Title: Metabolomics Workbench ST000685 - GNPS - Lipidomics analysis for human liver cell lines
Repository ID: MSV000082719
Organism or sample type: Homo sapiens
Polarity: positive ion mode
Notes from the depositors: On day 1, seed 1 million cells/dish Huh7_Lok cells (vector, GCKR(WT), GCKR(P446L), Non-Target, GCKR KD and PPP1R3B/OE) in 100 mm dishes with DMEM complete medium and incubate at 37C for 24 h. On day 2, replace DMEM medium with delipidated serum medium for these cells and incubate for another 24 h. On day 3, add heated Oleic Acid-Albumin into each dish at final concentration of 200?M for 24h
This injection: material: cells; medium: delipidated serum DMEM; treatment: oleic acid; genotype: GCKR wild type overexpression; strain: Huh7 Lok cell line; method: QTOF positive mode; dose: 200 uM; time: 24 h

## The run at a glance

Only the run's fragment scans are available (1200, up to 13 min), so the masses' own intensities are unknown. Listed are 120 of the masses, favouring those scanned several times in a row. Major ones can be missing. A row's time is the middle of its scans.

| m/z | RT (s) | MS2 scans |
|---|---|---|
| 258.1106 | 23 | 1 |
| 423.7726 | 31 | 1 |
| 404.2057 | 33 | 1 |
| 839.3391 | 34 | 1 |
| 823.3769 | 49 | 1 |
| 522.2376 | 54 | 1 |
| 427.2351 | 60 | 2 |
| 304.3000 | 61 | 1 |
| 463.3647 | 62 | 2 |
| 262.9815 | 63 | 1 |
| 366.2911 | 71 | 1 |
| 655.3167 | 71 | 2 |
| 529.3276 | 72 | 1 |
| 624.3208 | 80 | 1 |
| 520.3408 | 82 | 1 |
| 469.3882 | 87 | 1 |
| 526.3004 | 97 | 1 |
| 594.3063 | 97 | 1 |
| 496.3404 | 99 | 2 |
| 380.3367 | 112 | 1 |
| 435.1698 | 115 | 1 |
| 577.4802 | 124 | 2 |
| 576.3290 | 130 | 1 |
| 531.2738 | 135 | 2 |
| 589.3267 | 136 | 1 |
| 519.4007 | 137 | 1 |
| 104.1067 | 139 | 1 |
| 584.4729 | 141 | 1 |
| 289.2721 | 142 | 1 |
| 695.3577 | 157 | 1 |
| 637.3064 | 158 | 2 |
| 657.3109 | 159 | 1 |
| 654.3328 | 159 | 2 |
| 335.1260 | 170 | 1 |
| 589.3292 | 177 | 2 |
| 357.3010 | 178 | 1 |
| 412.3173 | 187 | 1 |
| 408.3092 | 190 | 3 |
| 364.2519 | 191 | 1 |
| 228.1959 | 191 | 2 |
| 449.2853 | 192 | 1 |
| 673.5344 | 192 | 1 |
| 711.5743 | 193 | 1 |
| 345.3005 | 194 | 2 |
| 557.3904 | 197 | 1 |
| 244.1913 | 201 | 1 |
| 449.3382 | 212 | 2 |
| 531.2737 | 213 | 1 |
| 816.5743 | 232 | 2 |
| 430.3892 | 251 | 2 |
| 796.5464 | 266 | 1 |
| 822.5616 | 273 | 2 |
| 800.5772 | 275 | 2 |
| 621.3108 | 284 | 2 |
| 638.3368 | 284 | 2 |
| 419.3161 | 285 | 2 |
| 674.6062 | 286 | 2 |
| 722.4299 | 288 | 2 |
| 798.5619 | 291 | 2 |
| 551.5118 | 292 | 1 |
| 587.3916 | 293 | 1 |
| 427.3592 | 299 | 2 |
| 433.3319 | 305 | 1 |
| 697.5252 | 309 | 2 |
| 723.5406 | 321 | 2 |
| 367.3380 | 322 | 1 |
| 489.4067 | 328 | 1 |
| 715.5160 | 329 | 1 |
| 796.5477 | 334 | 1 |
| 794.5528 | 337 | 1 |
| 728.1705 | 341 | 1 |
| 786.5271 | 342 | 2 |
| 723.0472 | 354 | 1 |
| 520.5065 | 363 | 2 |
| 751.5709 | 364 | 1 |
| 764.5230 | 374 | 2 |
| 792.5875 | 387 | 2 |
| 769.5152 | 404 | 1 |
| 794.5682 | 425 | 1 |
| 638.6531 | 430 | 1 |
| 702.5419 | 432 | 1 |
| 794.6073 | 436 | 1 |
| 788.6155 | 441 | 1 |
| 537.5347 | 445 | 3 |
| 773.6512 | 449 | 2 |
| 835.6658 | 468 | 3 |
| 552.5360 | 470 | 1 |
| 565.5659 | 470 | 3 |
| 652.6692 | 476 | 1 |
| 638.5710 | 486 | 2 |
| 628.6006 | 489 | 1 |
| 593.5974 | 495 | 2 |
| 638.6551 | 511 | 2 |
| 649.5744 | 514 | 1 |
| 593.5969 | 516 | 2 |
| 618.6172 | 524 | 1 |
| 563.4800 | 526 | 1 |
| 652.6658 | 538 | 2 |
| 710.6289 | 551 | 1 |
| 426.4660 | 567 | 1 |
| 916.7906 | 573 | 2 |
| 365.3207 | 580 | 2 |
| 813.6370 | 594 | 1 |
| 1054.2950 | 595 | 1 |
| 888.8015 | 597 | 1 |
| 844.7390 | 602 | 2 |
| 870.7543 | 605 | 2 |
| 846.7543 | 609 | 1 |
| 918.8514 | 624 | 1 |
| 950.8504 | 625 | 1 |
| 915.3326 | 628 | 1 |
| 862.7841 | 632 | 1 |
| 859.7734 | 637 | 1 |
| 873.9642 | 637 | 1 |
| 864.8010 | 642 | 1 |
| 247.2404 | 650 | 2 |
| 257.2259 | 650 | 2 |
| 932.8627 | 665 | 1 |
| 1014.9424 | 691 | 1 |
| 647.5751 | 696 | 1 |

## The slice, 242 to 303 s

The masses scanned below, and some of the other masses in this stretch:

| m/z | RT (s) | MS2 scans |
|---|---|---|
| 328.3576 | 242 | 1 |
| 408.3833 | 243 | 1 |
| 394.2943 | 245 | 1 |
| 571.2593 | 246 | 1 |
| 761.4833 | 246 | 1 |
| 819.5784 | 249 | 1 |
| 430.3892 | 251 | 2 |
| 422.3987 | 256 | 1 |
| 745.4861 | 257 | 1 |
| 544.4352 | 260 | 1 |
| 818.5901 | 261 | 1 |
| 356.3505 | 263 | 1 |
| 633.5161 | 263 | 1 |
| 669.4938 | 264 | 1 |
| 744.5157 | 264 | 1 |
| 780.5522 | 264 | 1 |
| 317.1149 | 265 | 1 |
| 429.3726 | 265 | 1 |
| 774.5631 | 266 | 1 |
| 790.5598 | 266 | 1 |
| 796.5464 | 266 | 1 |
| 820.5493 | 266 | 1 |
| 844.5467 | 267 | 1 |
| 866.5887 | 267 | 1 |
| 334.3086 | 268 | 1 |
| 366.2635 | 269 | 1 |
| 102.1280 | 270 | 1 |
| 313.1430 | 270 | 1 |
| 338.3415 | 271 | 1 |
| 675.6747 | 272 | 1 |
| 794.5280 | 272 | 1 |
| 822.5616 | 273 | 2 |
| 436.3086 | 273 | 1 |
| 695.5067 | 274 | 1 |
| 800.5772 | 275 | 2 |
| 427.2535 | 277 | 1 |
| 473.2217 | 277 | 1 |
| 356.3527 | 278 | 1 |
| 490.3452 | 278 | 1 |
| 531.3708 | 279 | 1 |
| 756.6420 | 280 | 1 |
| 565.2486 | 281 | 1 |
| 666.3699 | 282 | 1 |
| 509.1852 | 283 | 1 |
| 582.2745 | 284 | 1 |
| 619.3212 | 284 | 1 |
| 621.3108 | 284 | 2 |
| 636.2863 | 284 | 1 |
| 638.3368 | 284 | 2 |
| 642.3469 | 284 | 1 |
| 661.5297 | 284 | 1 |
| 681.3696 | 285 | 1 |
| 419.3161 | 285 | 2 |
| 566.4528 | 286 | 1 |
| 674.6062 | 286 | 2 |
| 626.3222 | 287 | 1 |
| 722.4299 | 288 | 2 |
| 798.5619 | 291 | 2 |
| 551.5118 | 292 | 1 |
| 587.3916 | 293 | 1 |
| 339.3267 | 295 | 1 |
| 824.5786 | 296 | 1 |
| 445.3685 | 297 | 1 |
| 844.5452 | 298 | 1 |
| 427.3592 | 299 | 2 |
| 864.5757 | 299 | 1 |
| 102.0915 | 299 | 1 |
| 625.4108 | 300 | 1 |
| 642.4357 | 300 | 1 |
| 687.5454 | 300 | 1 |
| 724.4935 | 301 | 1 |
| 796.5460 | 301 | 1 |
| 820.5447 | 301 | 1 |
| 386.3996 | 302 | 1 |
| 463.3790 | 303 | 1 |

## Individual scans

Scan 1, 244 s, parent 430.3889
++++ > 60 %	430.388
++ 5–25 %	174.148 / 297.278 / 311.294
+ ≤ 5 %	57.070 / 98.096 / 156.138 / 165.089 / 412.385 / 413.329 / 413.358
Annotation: Likely formula C25H51NO4 ([M+H]+, ion C25H52NO4+). Estimated probability 0.91. Class: Fatty Acyls.
Assigned peaks: 430.388 C25H52NO4+ precursor; 311.294 C20H39O2+ loss of C5H13NO2; 297.278 C19H37O2+ loss of C6H15NO2; 174.148 C9H20NO2+; 156.138 C9H18NO+; 98.096 C6H12N+
Possible structures for C25H51NO4 [M+H]+ (probability): CCCCCCCCCCCCCCCC(=O)OC(C)CN(CC(C)O)CC(C)O (in silico), p=13%; none of these, p=87%

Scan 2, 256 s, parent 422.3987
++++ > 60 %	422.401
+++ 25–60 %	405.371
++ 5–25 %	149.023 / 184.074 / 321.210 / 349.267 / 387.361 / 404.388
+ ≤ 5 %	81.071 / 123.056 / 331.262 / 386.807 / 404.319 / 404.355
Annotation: Ion formula C27H52NO2+; adduct and structure open. Estimated probability 0.90.
Assigned peaks: 422.401 C27H52NO2+ precursor; 405.371 C27H49O2+ loss of NH3; 404.388 C27H50NO+ loss of H2O; 387.361 C27H47O+ loss of H2O + NH3

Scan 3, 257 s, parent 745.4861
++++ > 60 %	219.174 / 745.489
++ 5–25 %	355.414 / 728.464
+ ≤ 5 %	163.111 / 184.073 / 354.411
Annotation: [M+NH4]+ of C44H61N3O6; best candidate, uncertain: CC(C)(C)c1cc(Cn2c(=O)n(Cc3cc(C(C)(C)C)c(O)c(C(C)(C)C)c3)c(=O)n(Cc3cc(C(C)(C)C)c(O)c(C(C)(C)C)c3)c2=O)ccc1O. Estimated probability 0.65.
Assigned peaks: 745.489 C44H65N4O6+ precursor; 728.464 C44H62N3O6+ loss of NH3; 219.174 C15H23O+; 163.111 C11H15O+
Possible structures for C44H61N3O6 [M+NH4]+ (probability): CC(C)(C)c1cc(Cn2c(=O)n(Cc3cc(C(C)(C)C)c(O)c(C(C)(C)C)c3)c(=O)n(Cc3cc(C(C)(C)C)c(O)c(C(C)(C)C)c3)c2=O)ccc1O, p=65%; none of these, p=35%

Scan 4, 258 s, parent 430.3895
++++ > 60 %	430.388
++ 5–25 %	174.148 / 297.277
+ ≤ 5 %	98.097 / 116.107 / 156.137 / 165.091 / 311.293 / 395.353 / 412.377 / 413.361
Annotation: Likely formula C25H51NO4 ([M+H]+, ion C25H52NO4+). Estimated probability 0.96. Class: Fatty Acyls.
Assigned peaks: 430.388 C25H52NO4+ precursor; 413.361 C25H49O4+ loss of NH3; 412.377 C25H50NO3+ loss of H2O; 395.353 C25H47O3+ loss of H2O + NH3; 311.293 C20H39O2+ loss of C5H13NO2; 297.277 C19H37O2+ loss of C6H15NO2; 174.148 C9H20NO2+; 165.091 C10H13O2+; 156.137 C9H18NO+; 116.107 C6H14NO+; 98.097 C6H12N+
Possible structures for C25H51NO4 [M+H]+ (probability): CCCCCCCCCCCCCCCC(=O)OC(C)CN(CC(C)O)CC(C)O (in silico), p=17%; none of these, p=83%

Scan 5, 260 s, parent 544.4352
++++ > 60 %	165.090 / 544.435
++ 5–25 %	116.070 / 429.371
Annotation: Likely formula C34H57NO4 ([M+H]+, ion C34H58NO4+). Estimated probability 0.88. Class: Prenol lipids.
Assigned peaks: 544.435 C34H58NO4+ precursor; 429.371 C29H49O2+ loss of C5H9NO2; 165.090 C10H13O2+; 116.070 C5H10NO2+

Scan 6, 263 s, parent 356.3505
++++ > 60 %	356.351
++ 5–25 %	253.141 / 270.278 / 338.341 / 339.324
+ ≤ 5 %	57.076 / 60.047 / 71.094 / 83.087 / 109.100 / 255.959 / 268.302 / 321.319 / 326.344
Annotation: Likely formula C22H45NO2 ([M+H]+, ion C22H46NO2+).

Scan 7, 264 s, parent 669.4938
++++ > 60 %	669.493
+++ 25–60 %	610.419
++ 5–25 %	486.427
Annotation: Tentatively the lipid SM 30:1;O2 (C35H71N2O6P, [M+Na]+). Estimated probability 0.54.
Assigned peaks: 669.493 C35H71N2NaO6P+ precursor; 610.419 C32H62NNaO6P+ loss of C3H9N

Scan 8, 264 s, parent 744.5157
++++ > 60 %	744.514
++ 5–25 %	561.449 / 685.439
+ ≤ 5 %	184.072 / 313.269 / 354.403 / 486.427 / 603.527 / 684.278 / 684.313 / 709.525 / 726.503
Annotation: Tentatively the lipid PC 30:0;O (C38H76NO9P, [M+Na]+). Another ion of the same compound would help confirm this. Estimated probability 0.67.
Assigned peaks: 744.514 C38H76NNaO9P+ precursor; 726.503 C38H74NNaO8P+ loss of H2O; 685.439 C35H67NaO9P+ loss of C3H9N; 486.427 C30H57NNaO2+

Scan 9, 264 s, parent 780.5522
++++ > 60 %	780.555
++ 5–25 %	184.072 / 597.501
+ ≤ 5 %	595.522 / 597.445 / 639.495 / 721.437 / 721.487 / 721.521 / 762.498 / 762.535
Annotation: Lipid: PC 36:5 (C44H78NO8P, [M+H]+).
Assigned peaks: 780.555 C44H79NO8P+ precursor; 597.445 C31H66O8P+ loss of C13H13N; 595.522 C37H72O3P+ loss of C7H7NO5; 184.072 C5H15NO4P+

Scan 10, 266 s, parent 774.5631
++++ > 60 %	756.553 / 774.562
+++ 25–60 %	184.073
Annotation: Probably PC 34:2;O, C42H80NO9P, as [M+H]+. Estimated probability 0.75.
Assigned peaks: 774.562 C42H81NO9P+ precursor; 756.553 C42H79NO8P+ loss of H2O; 184.073 C5H15NO4P+

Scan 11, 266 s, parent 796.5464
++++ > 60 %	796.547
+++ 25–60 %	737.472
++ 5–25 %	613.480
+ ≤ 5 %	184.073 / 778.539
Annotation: Comes out with scan 10, and together they fit one molecule, C42H80NO9P, as [M+H]+ there and [M+Na]+ here. [M+Na]+ of PC 34:2;O, C42H80NO9P. Estimated probability 0.92.
Assigned peaks: 796.547 C42H80NNaO9P+ precursor; 778.539 C42H78NNaO8P+ loss of H2O; 737.472 C39H71NaO9P+ loss of C3H9N

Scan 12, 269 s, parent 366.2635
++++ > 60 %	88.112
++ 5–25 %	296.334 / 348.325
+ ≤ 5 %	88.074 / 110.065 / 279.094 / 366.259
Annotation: Best ion formula, uncertain: C21H36NO4+. This scan alone may not settle the call. Estimated probability 0.74.
Assigned peaks: 366.259 C21H36NO4+ precursor; 88.112 C5H14N+

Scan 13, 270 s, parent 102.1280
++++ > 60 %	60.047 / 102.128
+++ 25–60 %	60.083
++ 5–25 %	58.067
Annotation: Best ion formula, uncertain: C6H16N+. May be an in-source fragment.

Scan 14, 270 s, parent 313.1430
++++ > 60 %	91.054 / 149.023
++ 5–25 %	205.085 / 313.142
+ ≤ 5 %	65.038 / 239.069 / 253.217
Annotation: Tentatively Benzyl butyl phthalate, CCCCOC(=O)c1ccccc1C(=O)OCc1ccccc1 or a related isomer (C19H20O4, [M+H]+). Estimated probability 0.51. Class: Benzene and substituted derivatives.
Assigned peaks: 313.142 C19H21O4+ precursor; 205.085 C12H13O3+ loss of C7H8O; 149.023 C8H5O3+ loss of C11H16O; 91.054 C7H7+; 65.038 C5H5+

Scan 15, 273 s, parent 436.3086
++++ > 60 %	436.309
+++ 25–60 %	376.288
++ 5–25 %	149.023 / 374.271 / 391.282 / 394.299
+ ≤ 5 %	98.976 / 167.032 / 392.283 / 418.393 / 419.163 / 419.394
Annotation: Candidate ion formulas, none certain: C22H46NO5S+ 0.50. If C22H46NO5S+: fragments: 394.299 C20H44NO4S+, 376.288 C20H42NO3S+, 374.271 C20H40NO3S+. Losses from the precursor: C2H4O2 to 376.288.

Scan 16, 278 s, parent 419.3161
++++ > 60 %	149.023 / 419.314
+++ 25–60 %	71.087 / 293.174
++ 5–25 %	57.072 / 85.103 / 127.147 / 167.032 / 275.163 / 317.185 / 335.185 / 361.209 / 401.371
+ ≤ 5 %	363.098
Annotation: Best ion formula, uncertain: C26H43O4+. Another ion of the same compound would help confirm this. Estimated probability 0.57.
Assigned peaks: 419.314 C26H43O4+ precursor; 293.174 C17H25O4+ loss of C9H18; 275.163 C17H23O3+ loss of C9H20O; 149.023 C8H5O3+; 127.147 C9H19+

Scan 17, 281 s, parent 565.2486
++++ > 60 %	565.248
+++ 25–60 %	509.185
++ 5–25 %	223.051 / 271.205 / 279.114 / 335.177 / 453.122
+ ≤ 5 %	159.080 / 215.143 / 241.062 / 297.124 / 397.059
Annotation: Best ion formula, uncertain: C29H43O7P2+. Estimated probability 0.58.
Assigned peaks: 565.248 C29H43O7P2+ precursor; 509.185 C25H35O7P2+ loss of C4H8; 453.122 C21H27O7P2+ loss of C8H16; 397.059 C17H19O7P2+ loss of C12H24; 279.114 C15H20O3P+; 271.205 C19H27O+; 223.051 C11H12O3P+; 215.143 C15H19O+

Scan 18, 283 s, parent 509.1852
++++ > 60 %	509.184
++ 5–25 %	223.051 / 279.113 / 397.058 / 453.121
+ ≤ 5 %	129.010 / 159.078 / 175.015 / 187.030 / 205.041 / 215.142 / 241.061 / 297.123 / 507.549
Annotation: Reads as metal adduct ion. Estimated probability 0.66.

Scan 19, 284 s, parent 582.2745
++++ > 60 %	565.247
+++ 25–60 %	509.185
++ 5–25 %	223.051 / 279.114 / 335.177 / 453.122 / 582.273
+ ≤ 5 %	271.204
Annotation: Best ion formula, uncertain: C29H46NO7P2+. Estimated probability 0.59.
Assigned peaks: 582.273 C29H46NO7P2+ precursor; 565.247 C29H43O7P2+ loss of NH3; 509.185 C25H35O7P2+ loss of C4H11N; 453.122 C21H27O7P2+ loss of C8H19N; 279.114 C15H20O3P+; 271.204 C19H27O+; 223.051 C11H12O3P+

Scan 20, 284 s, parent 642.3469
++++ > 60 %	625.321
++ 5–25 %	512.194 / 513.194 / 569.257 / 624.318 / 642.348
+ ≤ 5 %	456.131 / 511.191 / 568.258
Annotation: Losses from the precursor: NH3 to 625.321.

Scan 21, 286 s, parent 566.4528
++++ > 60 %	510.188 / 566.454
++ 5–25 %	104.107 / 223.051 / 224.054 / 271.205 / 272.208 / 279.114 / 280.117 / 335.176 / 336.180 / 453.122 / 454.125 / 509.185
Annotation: Best ion formula, uncertain: C30H65NO6P+.

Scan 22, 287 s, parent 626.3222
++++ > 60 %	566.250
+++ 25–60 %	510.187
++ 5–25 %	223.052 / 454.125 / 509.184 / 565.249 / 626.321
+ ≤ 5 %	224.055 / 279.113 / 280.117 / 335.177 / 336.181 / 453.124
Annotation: Tentatively Limacine, COc1ccc2cc1Oc1ccc(cc1)CC1c3cc(c(OC)cc3CCN1C)Oc1c(O)c(OC)cc3c1C(C2)N(C)CC3 or a related isomer (C37H40N2O6, [M+NH4]+). Estimated probability 0.58. Class: Organooxygen compounds.
Assigned peaks: 626.321 C37H44N3O6+ precursor; 566.250 C35H36NO6+ loss of C2H8N2; 510.187 C31H28NO6+ loss of C6H16N2; 509.184 C31H27NO6+•; 454.125 C27H20NO6+ loss of C10H24N2

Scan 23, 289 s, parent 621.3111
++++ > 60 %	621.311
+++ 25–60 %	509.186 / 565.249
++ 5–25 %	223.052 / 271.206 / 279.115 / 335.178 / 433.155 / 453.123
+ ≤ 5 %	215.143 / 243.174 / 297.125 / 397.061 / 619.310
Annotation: Likely formula C33H50O7P2 ([M+H]+, ion C33H51O7P2+). Estimated probability 0.95. Class: Benzene and substituted derivatives.
Assigned peaks: 621.311 C33H51O7P2+ precursor; 565.249 C29H43O7P2+ loss of C4H8; 509.186 C25H35O7P2+ loss of C8H16; 453.123 C21H27O7P2+ loss of C12H24; 433.155 C19H31O7P2+ loss of C14H20; 397.061 C17H19O7P2+; 271.206 C19H27O+; 223.052 C11H12O3P+; 215.143 C15H19O+

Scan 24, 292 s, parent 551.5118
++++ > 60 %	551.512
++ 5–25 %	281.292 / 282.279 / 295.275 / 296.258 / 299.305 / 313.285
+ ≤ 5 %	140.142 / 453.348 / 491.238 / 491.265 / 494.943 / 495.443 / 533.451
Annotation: Best ion formula, uncertain: C34H67N2O3+. Estimated probability 0.84.
Assigned peaks: 551.512 C34H67N2O3+ precursor; 313.285 C18H37N2O2+; 299.305 C18H39N2O+; 296.258 C18H34NO2+; 295.275 C18H35N2O+; 282.279 C18H36NO+; 140.142 C9H18N+

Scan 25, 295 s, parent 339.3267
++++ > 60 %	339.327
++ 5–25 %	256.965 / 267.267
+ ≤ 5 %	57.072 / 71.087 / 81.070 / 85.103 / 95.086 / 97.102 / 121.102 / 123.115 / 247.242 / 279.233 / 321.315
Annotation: Ion formula C22H43O2+; adduct and structure open.

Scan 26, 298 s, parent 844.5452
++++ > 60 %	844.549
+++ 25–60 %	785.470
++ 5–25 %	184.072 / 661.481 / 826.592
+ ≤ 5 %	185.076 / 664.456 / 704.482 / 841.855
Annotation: Probably PC 38:6;O, C46H80NO9P, as [M+Na]+. Estimated probability 0.83.
Assigned peaks: 844.549 C46H80NNaO9P+ precursor; 785.470 C43H71NaO9P+ loss of C3H9N

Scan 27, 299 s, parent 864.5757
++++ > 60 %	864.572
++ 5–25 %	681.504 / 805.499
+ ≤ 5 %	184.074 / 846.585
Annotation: Best ion formula, uncertain: C46H84NNaO10P+. Estimated probability 0.55. Class: Glycerophospholipids.
Assigned peaks: 864.572 C46H84NNaO10P+ precursor; 805.499 C43H75NaO10P+ loss of C3H9N

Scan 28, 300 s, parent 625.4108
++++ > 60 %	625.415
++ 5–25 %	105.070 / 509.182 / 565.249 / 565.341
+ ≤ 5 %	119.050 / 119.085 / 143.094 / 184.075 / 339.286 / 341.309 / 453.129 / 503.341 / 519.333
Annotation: Fragments with one fitting formula: 119.085 C9H11+, 105.070 C8H9+.

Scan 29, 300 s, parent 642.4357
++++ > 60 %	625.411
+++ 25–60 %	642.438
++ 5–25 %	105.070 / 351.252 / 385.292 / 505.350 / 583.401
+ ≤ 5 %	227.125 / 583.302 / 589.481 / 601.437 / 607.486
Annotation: Best ion formula, uncertain: C38H60NO7+. Estimated probability 0.51.
Assigned peaks: 642.438 C38H60NO7+ precursor; 625.411 C38H57O7+ loss of NH3; 583.401 C36H55O6+ loss of C2H5NO; 505.350 C30H49O6+ loss of C8H11NO; 385.292 C22H41O5+; 351.252 C21H35O4+; 105.070 C8H9+
Possible structures for C38H56O7 [M+NH4]+ (probability): CCCCCCCCCCCCCCCC(=O)OCC(O)C1OC(c2ccc(C)cc2)OC2COC(c3ccc(C)cc3)OC21 (in silico), p=10%; none of these, p=90%

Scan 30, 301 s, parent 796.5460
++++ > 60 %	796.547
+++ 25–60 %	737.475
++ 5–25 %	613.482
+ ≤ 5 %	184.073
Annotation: Probably PC 34:2;O, C42H80NO9P, as [M+Na]+. This scan alone may not settle the call. Estimated probability 0.88.
Assigned peaks: 796.547 C42H80NNaO9P+ precursor; 737.475 C39H71NaO9P+ loss of C3H9N

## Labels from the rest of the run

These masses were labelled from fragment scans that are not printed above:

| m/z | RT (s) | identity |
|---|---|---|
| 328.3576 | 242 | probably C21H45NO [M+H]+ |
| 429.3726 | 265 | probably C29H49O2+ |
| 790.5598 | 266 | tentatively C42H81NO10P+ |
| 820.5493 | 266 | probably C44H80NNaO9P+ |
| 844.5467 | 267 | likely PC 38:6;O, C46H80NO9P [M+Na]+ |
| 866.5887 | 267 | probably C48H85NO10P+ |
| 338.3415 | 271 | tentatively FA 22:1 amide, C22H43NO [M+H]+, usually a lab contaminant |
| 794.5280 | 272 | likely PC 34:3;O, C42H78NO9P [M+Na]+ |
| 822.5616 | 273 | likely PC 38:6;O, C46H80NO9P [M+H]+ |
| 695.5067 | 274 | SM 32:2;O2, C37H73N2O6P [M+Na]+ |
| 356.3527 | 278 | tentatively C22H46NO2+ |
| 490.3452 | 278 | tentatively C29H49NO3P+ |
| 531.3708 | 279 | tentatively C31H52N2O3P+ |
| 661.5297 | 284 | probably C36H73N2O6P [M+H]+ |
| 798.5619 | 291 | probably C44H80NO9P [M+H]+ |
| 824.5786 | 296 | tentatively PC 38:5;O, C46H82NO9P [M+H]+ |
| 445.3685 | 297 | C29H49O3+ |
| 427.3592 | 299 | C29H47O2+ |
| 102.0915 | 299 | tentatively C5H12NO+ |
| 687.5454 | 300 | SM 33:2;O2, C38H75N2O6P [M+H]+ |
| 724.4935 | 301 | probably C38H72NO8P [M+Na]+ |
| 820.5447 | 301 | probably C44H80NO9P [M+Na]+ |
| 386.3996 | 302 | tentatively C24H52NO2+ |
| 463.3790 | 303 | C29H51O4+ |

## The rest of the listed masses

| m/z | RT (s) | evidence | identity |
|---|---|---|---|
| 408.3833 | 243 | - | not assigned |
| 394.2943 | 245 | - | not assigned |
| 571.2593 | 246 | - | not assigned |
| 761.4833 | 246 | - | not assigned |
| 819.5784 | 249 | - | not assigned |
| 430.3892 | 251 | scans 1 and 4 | probably C25H51NO4 [M+H]+ |
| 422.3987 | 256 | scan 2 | C27H52NO2+ |
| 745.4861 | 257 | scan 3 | tentatively CC(C)(C)c1cc(Cn2c(=O)n(Cc3cc(C(C)(C)C)c(O)c(C(C)(C)C)c3)c(=O)n(Cc3cc(C(C)(C)C)c(O)c(C(C)(C)C)c3)c2=O)ccc1O, C44H61N3O6 [M+NH4]+, usually a lab contaminant |
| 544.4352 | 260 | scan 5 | probably C34H57NO4 [M+H]+ |
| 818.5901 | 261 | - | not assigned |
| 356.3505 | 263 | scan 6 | probably C22H45NO2 [M+H]+ |
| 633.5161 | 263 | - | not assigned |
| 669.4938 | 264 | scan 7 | tentatively SM 30:1;O2, C35H71N2O6P [M+Na]+ |
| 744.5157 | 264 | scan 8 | tentatively PC 30:0;O, C38H76NO9P [M+Na]+ |
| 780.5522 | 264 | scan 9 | PC 36:5, C44H78NO8P [M+H]+ |
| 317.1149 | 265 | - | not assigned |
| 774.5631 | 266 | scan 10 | likely PC 34:2;O, C42H80NO9P [M+H]+ |
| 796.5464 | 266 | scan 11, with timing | probably [M+Na]+ of the molecule that gives 774.5631 (likely PC 34:2;O) |
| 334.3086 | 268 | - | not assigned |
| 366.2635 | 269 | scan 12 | tentatively C21H36NO4+ |
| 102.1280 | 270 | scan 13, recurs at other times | tentatively C6H16N+ (perhaps background, or a peak's tail) |
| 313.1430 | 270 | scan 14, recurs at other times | tentatively Benzyl butyl phthalate or an isomer, C19H20O4 [M+H]+, usually a lab contaminant (perhaps background, or a peak's tail) |
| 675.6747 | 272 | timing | probably [2M+H]+ of the molecule that gives 338.3415 (tentatively FA 22:1 amide), usually a lab contaminant |
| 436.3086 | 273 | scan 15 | not assigned |
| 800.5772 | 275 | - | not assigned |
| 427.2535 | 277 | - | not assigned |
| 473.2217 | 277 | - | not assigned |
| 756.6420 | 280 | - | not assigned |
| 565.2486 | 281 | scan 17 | tentatively C29H43O7P2+ |
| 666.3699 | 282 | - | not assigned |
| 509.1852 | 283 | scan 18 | probably a metal adduct ion |
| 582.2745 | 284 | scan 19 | tentatively C29H46NO7P2+ |
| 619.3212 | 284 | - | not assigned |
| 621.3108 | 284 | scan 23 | probably C33H50O7P2 [M+H]+ |
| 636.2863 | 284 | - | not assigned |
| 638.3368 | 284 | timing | probably [M+NH4]+ of the molecule that gives 621.3108 (C33H50O7P2) |
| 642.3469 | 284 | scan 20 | not assigned |
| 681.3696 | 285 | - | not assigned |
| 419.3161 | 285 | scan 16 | tentatively C26H43O4+ |
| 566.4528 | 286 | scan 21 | tentatively C30H65NO6P+ |
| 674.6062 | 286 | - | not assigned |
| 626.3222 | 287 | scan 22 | tentatively Limacine or an isomer, C37H40N2O6 [M+NH4]+ |
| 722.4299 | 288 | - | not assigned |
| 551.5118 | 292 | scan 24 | tentatively C34H67N2O3+ |
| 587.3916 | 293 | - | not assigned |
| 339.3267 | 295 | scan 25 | probably C22H43O2+ |
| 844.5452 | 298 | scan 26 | likely PC 38:6;O, C46H80NO9P [M+Na]+ |
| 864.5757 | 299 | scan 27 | tentatively C46H84NNaO10P+ |
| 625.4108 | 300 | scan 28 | not assigned |
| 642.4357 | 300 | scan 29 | tentatively C38H60NO7+ |
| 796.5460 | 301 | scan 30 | likely PC 34:2;O, C42H80NO9P [M+Na]+ |

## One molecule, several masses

- At 266 s, 2 masses probably come from one molecule, likely PC 34:2;O (C42H80NO9P): 774.5631 [M+H]+ and 796.5464 [M+Na]+.
- At 271 s, 2 masses probably come from one molecule, tentatively FA 22:1 amide (C22H43NO), usually a lab contaminant: 338.3415 [M+H]+ and 675.6747 [2M+H]+.
- At 284 s, 2 masses probably come from one molecule, C33H50O7P2: 621.3108 [M+H]+ and 638.3368 [M+NH4]+.